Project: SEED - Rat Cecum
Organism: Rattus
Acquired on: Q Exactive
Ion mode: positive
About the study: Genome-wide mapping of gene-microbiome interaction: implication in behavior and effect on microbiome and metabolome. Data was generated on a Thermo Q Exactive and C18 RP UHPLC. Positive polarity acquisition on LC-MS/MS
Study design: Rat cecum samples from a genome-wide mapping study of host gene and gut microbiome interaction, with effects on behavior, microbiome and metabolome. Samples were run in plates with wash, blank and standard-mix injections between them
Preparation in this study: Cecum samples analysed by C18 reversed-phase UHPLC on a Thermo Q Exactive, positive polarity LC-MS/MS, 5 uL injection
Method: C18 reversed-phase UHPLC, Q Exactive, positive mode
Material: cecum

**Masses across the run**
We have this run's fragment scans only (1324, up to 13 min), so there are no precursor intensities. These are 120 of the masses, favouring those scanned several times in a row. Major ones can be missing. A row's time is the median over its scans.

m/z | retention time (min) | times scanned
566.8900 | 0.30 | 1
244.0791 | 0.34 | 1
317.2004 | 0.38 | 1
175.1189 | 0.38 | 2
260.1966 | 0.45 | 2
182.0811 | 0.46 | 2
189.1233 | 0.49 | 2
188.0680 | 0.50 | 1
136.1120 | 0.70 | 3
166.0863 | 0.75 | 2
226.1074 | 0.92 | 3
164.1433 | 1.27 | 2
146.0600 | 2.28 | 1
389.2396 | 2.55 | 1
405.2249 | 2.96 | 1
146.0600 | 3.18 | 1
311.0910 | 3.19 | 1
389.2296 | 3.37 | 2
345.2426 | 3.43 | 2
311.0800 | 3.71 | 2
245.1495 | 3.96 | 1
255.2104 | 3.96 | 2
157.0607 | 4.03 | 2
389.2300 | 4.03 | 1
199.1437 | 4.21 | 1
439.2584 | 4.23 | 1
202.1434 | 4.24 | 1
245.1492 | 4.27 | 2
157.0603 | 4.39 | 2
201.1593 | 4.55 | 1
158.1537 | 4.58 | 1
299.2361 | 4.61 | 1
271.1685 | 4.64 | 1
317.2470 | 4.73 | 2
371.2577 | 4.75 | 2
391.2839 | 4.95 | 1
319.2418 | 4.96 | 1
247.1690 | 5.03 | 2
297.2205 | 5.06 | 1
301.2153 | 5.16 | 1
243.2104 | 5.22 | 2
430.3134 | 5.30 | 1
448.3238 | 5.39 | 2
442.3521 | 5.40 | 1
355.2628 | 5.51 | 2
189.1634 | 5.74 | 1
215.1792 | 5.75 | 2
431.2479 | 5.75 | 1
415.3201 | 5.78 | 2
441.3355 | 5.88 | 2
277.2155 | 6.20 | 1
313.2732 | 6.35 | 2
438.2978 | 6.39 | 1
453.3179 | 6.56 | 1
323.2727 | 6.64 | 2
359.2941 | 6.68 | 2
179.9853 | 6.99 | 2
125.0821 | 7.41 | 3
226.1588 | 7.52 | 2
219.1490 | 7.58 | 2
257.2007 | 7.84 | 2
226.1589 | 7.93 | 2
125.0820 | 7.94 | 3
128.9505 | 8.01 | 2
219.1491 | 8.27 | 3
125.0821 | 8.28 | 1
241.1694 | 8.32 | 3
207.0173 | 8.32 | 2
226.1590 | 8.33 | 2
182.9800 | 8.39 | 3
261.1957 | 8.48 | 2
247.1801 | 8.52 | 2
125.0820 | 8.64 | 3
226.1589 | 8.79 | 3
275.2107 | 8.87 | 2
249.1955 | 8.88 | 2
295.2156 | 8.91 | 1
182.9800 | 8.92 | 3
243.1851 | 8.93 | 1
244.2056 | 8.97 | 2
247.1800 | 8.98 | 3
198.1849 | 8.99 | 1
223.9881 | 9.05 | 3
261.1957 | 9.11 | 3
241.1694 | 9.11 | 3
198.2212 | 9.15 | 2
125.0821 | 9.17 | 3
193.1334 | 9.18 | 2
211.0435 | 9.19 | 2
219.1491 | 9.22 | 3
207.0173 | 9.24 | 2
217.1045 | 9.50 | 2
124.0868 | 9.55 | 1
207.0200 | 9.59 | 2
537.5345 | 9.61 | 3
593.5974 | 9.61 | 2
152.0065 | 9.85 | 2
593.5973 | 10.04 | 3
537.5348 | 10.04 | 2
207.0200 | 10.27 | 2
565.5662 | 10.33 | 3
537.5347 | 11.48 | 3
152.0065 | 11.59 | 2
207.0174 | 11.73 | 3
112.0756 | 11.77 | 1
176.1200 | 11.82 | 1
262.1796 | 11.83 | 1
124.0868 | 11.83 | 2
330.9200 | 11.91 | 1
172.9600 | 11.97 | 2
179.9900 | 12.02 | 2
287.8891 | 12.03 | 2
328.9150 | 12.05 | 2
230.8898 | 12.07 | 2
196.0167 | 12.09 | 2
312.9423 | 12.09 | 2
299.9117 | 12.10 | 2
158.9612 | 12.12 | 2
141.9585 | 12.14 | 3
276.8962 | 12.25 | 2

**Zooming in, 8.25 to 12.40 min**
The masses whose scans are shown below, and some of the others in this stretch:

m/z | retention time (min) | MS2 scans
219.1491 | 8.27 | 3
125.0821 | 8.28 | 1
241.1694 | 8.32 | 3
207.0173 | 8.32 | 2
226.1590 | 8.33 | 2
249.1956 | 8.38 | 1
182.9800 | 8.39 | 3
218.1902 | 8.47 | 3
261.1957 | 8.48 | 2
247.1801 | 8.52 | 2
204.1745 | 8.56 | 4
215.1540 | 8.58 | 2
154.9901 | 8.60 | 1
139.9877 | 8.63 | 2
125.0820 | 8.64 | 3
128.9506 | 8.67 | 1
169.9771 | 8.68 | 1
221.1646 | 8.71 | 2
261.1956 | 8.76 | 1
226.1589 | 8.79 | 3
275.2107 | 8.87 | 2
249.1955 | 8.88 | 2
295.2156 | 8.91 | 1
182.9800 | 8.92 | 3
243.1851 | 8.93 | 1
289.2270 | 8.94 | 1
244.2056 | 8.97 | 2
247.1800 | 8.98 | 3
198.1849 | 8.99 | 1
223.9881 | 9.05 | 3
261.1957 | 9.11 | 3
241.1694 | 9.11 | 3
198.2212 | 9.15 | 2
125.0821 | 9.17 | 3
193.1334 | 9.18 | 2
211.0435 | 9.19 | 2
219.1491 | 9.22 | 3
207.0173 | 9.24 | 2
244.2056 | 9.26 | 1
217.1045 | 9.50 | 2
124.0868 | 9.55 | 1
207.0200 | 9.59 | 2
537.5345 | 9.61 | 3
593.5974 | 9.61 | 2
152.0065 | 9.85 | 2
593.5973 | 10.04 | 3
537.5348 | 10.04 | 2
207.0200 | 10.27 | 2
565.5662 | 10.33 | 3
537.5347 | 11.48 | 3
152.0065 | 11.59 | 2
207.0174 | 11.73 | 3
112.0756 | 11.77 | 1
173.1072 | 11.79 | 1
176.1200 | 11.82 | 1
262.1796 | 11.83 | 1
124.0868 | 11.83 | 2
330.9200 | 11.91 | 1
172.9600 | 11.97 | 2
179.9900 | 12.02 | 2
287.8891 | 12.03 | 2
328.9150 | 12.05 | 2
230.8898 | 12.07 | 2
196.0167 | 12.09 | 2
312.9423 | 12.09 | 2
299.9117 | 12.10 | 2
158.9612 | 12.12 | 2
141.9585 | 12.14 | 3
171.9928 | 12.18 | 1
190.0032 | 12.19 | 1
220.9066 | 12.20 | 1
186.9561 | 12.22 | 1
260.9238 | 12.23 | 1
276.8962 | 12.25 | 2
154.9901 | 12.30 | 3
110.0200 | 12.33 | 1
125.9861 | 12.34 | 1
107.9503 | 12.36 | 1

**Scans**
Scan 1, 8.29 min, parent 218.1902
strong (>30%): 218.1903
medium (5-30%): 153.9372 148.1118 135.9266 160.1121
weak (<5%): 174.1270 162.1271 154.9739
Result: Fragment formulas: 160.1121 C11H14N+, 148.1118 C10H14N+. Tentative composition C15H24N+.

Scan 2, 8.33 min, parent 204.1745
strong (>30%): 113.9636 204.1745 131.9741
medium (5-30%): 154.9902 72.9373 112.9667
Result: Composition C14H22N+; not identified further. This ion alone may not settle the call. Some main peaks are unassigned, so the spectrum may be mixed.

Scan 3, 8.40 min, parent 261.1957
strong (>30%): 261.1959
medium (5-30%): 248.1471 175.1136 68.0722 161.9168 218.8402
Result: Tentative composition C16H25N2O+.

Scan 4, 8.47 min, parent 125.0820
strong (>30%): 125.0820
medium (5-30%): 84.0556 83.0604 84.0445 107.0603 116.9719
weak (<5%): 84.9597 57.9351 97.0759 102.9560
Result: Tentative composition C5H9N4+.

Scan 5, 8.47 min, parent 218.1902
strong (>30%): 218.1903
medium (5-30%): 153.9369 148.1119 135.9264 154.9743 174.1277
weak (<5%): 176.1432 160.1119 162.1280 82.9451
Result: Peaks explained: 176.1432 C12H18N+, 174.1277 C12H16N+, 148.1119 C10H14N+. Tentative composition C15H24N+.

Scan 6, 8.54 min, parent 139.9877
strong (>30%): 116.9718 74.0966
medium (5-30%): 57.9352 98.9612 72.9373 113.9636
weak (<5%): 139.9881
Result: Reads as inorganic or metal-containing ion. (p = 0.80)

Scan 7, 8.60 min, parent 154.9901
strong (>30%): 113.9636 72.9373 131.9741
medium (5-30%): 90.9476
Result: Reads as inorganic or metal-containing ion. (p = 0.80)

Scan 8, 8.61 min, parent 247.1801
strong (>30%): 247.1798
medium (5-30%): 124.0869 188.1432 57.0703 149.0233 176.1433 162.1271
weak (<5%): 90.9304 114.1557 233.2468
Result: Tentative composition C15H23N2O+. This scan alone may not settle the call.

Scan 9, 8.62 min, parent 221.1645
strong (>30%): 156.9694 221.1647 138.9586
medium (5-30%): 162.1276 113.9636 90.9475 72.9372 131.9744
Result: Reads as inorganic or metal-containing ion. (p = 0.80)

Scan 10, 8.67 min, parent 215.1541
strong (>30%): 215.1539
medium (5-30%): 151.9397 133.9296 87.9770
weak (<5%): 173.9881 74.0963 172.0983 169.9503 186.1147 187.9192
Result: Reads as inorganic or metal-containing ion. (p = 0.80)

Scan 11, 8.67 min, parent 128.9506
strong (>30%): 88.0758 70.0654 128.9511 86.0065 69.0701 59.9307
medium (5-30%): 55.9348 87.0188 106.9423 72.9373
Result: Reads as inorganic or metal-containing ion. This scan alone may not settle the call. (p = 0.78)

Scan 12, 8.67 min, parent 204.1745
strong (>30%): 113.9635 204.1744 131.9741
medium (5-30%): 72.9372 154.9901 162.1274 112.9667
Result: Tentative composition C14H22N+. This spectrum alone may not be enough to confirm it. Some main peaks are unassigned, so the spectrum may be mixed.

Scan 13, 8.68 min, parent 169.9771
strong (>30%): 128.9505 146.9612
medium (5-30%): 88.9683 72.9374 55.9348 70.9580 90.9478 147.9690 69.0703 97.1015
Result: Reads as inorganic or metal-containing ion. (p = 0.80)

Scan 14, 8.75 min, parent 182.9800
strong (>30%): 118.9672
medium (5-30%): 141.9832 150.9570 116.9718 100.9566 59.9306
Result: Reads as inorganic or metal-containing ion. (p = 0.80)

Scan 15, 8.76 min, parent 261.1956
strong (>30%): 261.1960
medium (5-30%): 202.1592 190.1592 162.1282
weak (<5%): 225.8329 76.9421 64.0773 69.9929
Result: Assigned product ions: 202.1592 C14H20N+, 190.1592 C13H20N+, 162.1282 C11H16N+. Tentative composition C16H25N2O+. (p = 0.82).
Candidates for C16H24N2O [M+H]+, with the chance of each: CC(=NO)C(C)(C)N1CCC(c2ccccc2)CC1, p=11%; CC1CC2CC3=C(CCC(=O)N3)C3(C1)NCCCC23, p=6%; C=C1CN(C)C(=O)C12CC(C)(C)C=C2N1CCCC1, p=3%; something else, p=80%

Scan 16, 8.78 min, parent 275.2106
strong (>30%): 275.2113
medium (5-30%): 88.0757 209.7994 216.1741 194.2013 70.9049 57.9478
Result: Tentative composition C17H27N2O+. This scan alone may not settle the call.

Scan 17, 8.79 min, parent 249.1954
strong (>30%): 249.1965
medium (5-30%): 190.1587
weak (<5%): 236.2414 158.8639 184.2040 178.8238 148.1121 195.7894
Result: Tentative composition C15H25N2O+. This scan alone may not settle the call.

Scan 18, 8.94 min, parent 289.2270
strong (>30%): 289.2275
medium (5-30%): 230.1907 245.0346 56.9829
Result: Likely formula C18H28N2O ([M+H]+, ion C18H29N2O+).

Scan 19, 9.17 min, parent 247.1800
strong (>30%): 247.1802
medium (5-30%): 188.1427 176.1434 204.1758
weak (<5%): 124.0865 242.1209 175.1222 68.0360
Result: Likely formula C15H22N2O ([M+H]+, ion C15H23N2O+). This scan alone may not settle the call. (p = 0.81)

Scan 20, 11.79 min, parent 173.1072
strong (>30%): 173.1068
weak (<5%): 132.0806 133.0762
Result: Assigned ions: 133.0762 C8H9N2+, 132.0806 C9H10N+. Composition C11H13N2+; not identified further. (p = 0.99)

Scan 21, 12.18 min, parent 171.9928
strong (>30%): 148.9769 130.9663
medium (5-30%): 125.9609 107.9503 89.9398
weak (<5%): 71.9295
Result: Reads as inorganic or metal-containing ion. (p = 0.80)

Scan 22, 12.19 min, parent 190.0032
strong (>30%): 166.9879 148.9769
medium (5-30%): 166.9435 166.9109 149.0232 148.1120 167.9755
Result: Reads as inorganic or metal-containing ion. This scan alone may not settle the call. (p = 0.78)

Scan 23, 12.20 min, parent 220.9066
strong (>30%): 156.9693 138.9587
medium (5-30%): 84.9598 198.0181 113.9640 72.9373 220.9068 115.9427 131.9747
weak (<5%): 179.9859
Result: Reads as inorganic or metal-containing ion. (p = 0.80)

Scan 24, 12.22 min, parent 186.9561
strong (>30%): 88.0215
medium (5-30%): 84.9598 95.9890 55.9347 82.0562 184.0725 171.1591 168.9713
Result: Reads as inorganic or metal-containing ion. This scan alone may not settle the call. (p = 0.78)

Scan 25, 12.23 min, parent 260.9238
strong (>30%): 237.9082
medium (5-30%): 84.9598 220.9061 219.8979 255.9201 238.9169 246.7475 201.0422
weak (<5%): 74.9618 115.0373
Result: Reads as inorganic or metal-containing ion. (p = 0.80)

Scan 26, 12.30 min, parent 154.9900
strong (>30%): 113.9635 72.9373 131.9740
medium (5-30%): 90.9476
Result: Reads as inorganic or metal-containing ion. (p = 0.80)

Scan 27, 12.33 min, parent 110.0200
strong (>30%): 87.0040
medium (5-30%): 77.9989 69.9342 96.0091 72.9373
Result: Reads as inorganic or metal-containing ion. This scan alone may not settle the call. (p = 0.90)

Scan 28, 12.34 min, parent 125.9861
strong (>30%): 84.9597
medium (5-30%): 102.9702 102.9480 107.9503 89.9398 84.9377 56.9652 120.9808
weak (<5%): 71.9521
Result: Reads as inorganic or metal-containing ion. (p = 0.80)

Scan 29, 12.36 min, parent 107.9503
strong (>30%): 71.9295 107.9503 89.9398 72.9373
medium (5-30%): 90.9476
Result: Reads as inorganic or metal-containing ion. (p = 0.80)

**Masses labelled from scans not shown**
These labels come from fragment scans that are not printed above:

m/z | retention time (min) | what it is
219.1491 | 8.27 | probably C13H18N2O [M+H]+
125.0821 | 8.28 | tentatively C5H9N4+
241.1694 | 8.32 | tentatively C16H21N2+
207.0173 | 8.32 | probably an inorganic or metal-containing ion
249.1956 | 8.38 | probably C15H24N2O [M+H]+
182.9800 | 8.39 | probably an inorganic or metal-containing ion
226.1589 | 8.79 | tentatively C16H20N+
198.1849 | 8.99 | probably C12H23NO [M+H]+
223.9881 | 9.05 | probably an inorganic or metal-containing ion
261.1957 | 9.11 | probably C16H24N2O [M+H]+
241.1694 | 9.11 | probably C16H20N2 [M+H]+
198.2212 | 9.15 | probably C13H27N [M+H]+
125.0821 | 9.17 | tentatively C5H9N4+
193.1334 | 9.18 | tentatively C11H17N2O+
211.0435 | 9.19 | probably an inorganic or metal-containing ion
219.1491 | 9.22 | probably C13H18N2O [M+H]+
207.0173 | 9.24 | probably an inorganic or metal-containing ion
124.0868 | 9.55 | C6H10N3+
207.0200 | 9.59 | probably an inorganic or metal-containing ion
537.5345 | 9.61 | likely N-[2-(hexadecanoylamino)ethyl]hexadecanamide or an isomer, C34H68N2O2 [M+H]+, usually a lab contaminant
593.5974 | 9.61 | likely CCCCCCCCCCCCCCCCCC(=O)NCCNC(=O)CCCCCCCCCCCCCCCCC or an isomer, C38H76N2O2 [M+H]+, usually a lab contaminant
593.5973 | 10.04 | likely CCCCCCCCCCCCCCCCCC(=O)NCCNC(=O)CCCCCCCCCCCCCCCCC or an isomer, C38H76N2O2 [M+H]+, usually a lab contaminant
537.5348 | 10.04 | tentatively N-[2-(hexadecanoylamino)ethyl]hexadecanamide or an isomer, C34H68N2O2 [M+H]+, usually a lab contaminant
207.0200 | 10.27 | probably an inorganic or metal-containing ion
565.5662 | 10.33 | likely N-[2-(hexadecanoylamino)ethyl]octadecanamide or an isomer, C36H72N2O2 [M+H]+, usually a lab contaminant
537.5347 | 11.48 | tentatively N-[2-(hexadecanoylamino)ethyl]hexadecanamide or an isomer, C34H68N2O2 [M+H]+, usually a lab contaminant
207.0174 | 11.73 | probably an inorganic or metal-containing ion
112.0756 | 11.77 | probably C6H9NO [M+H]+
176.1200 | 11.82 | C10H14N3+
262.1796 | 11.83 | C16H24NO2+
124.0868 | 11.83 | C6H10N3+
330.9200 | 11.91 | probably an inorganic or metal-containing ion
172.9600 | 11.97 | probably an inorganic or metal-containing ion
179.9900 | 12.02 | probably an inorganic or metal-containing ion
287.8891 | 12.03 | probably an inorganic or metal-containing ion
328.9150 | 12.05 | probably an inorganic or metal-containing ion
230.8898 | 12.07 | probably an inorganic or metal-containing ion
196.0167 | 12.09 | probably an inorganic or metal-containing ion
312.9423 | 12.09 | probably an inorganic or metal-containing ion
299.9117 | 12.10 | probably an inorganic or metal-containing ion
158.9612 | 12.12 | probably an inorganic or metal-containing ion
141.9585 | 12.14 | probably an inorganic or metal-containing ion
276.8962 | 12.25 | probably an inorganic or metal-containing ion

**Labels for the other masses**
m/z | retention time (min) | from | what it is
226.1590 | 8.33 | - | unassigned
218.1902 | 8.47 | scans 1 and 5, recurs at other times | tentatively C15H24N+ (perhaps background, or a peak's tail)
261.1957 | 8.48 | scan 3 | tentatively C16H25N2O+
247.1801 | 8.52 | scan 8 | tentatively C15H23N2O+
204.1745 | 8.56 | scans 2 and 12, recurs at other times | probably C14H22N+ (the spectrum may be mixed) (perhaps background, or a peak's tail)
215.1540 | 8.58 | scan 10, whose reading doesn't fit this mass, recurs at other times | unassigned (perhaps background, or a peak's tail)
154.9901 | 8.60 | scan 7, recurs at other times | probably an inorganic or metal-containing ion (perhaps background, or a peak's tail)
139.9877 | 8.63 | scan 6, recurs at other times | probably an inorganic or metal-containing ion (perhaps background, or a peak's tail)
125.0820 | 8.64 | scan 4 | tentatively C5H9N4+
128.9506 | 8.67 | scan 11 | probably an inorganic or metal-containing ion
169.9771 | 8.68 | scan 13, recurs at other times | probably an inorganic or metal-containing ion (perhaps background, or a peak's tail)
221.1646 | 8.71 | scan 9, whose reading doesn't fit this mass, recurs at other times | unassigned (perhaps background, or a peak's tail)
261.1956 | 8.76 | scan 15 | tentatively C16H25N2O+
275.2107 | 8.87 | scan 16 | tentatively C17H27N2O+
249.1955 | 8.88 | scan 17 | tentatively C15H25N2O+
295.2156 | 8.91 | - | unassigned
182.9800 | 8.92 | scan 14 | probably an inorganic or metal-containing ion
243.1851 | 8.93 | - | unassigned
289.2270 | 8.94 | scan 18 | probably C18H28N2O [M+H]+
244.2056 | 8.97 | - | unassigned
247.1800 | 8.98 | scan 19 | probably C15H22N2O [M+H]+
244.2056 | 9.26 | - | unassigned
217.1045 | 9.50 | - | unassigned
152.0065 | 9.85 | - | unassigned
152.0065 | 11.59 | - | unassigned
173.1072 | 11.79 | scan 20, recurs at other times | C11H13N2+ (perhaps background, or a peak's tail)
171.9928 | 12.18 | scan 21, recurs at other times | probably an inorganic or metal-containing ion (perhaps background, or a peak's tail)
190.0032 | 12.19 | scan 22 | probably an inorganic or metal-containing ion
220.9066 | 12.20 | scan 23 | probably an inorganic or metal-containing ion
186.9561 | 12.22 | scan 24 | probably an inorganic or metal-containing ion
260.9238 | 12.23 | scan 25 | probably an inorganic or metal-containing ion
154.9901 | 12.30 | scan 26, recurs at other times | probably an inorganic or metal-containing ion (perhaps background, or a peak's tail)
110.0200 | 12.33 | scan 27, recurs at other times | probably an inorganic or metal-containing ion (perhaps background, or a peak's tail)
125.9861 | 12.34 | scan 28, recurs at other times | probably an inorganic or metal-containing ion (perhaps background, or a peak's tail)
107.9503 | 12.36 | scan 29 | probably an inorganic or metal-containing ion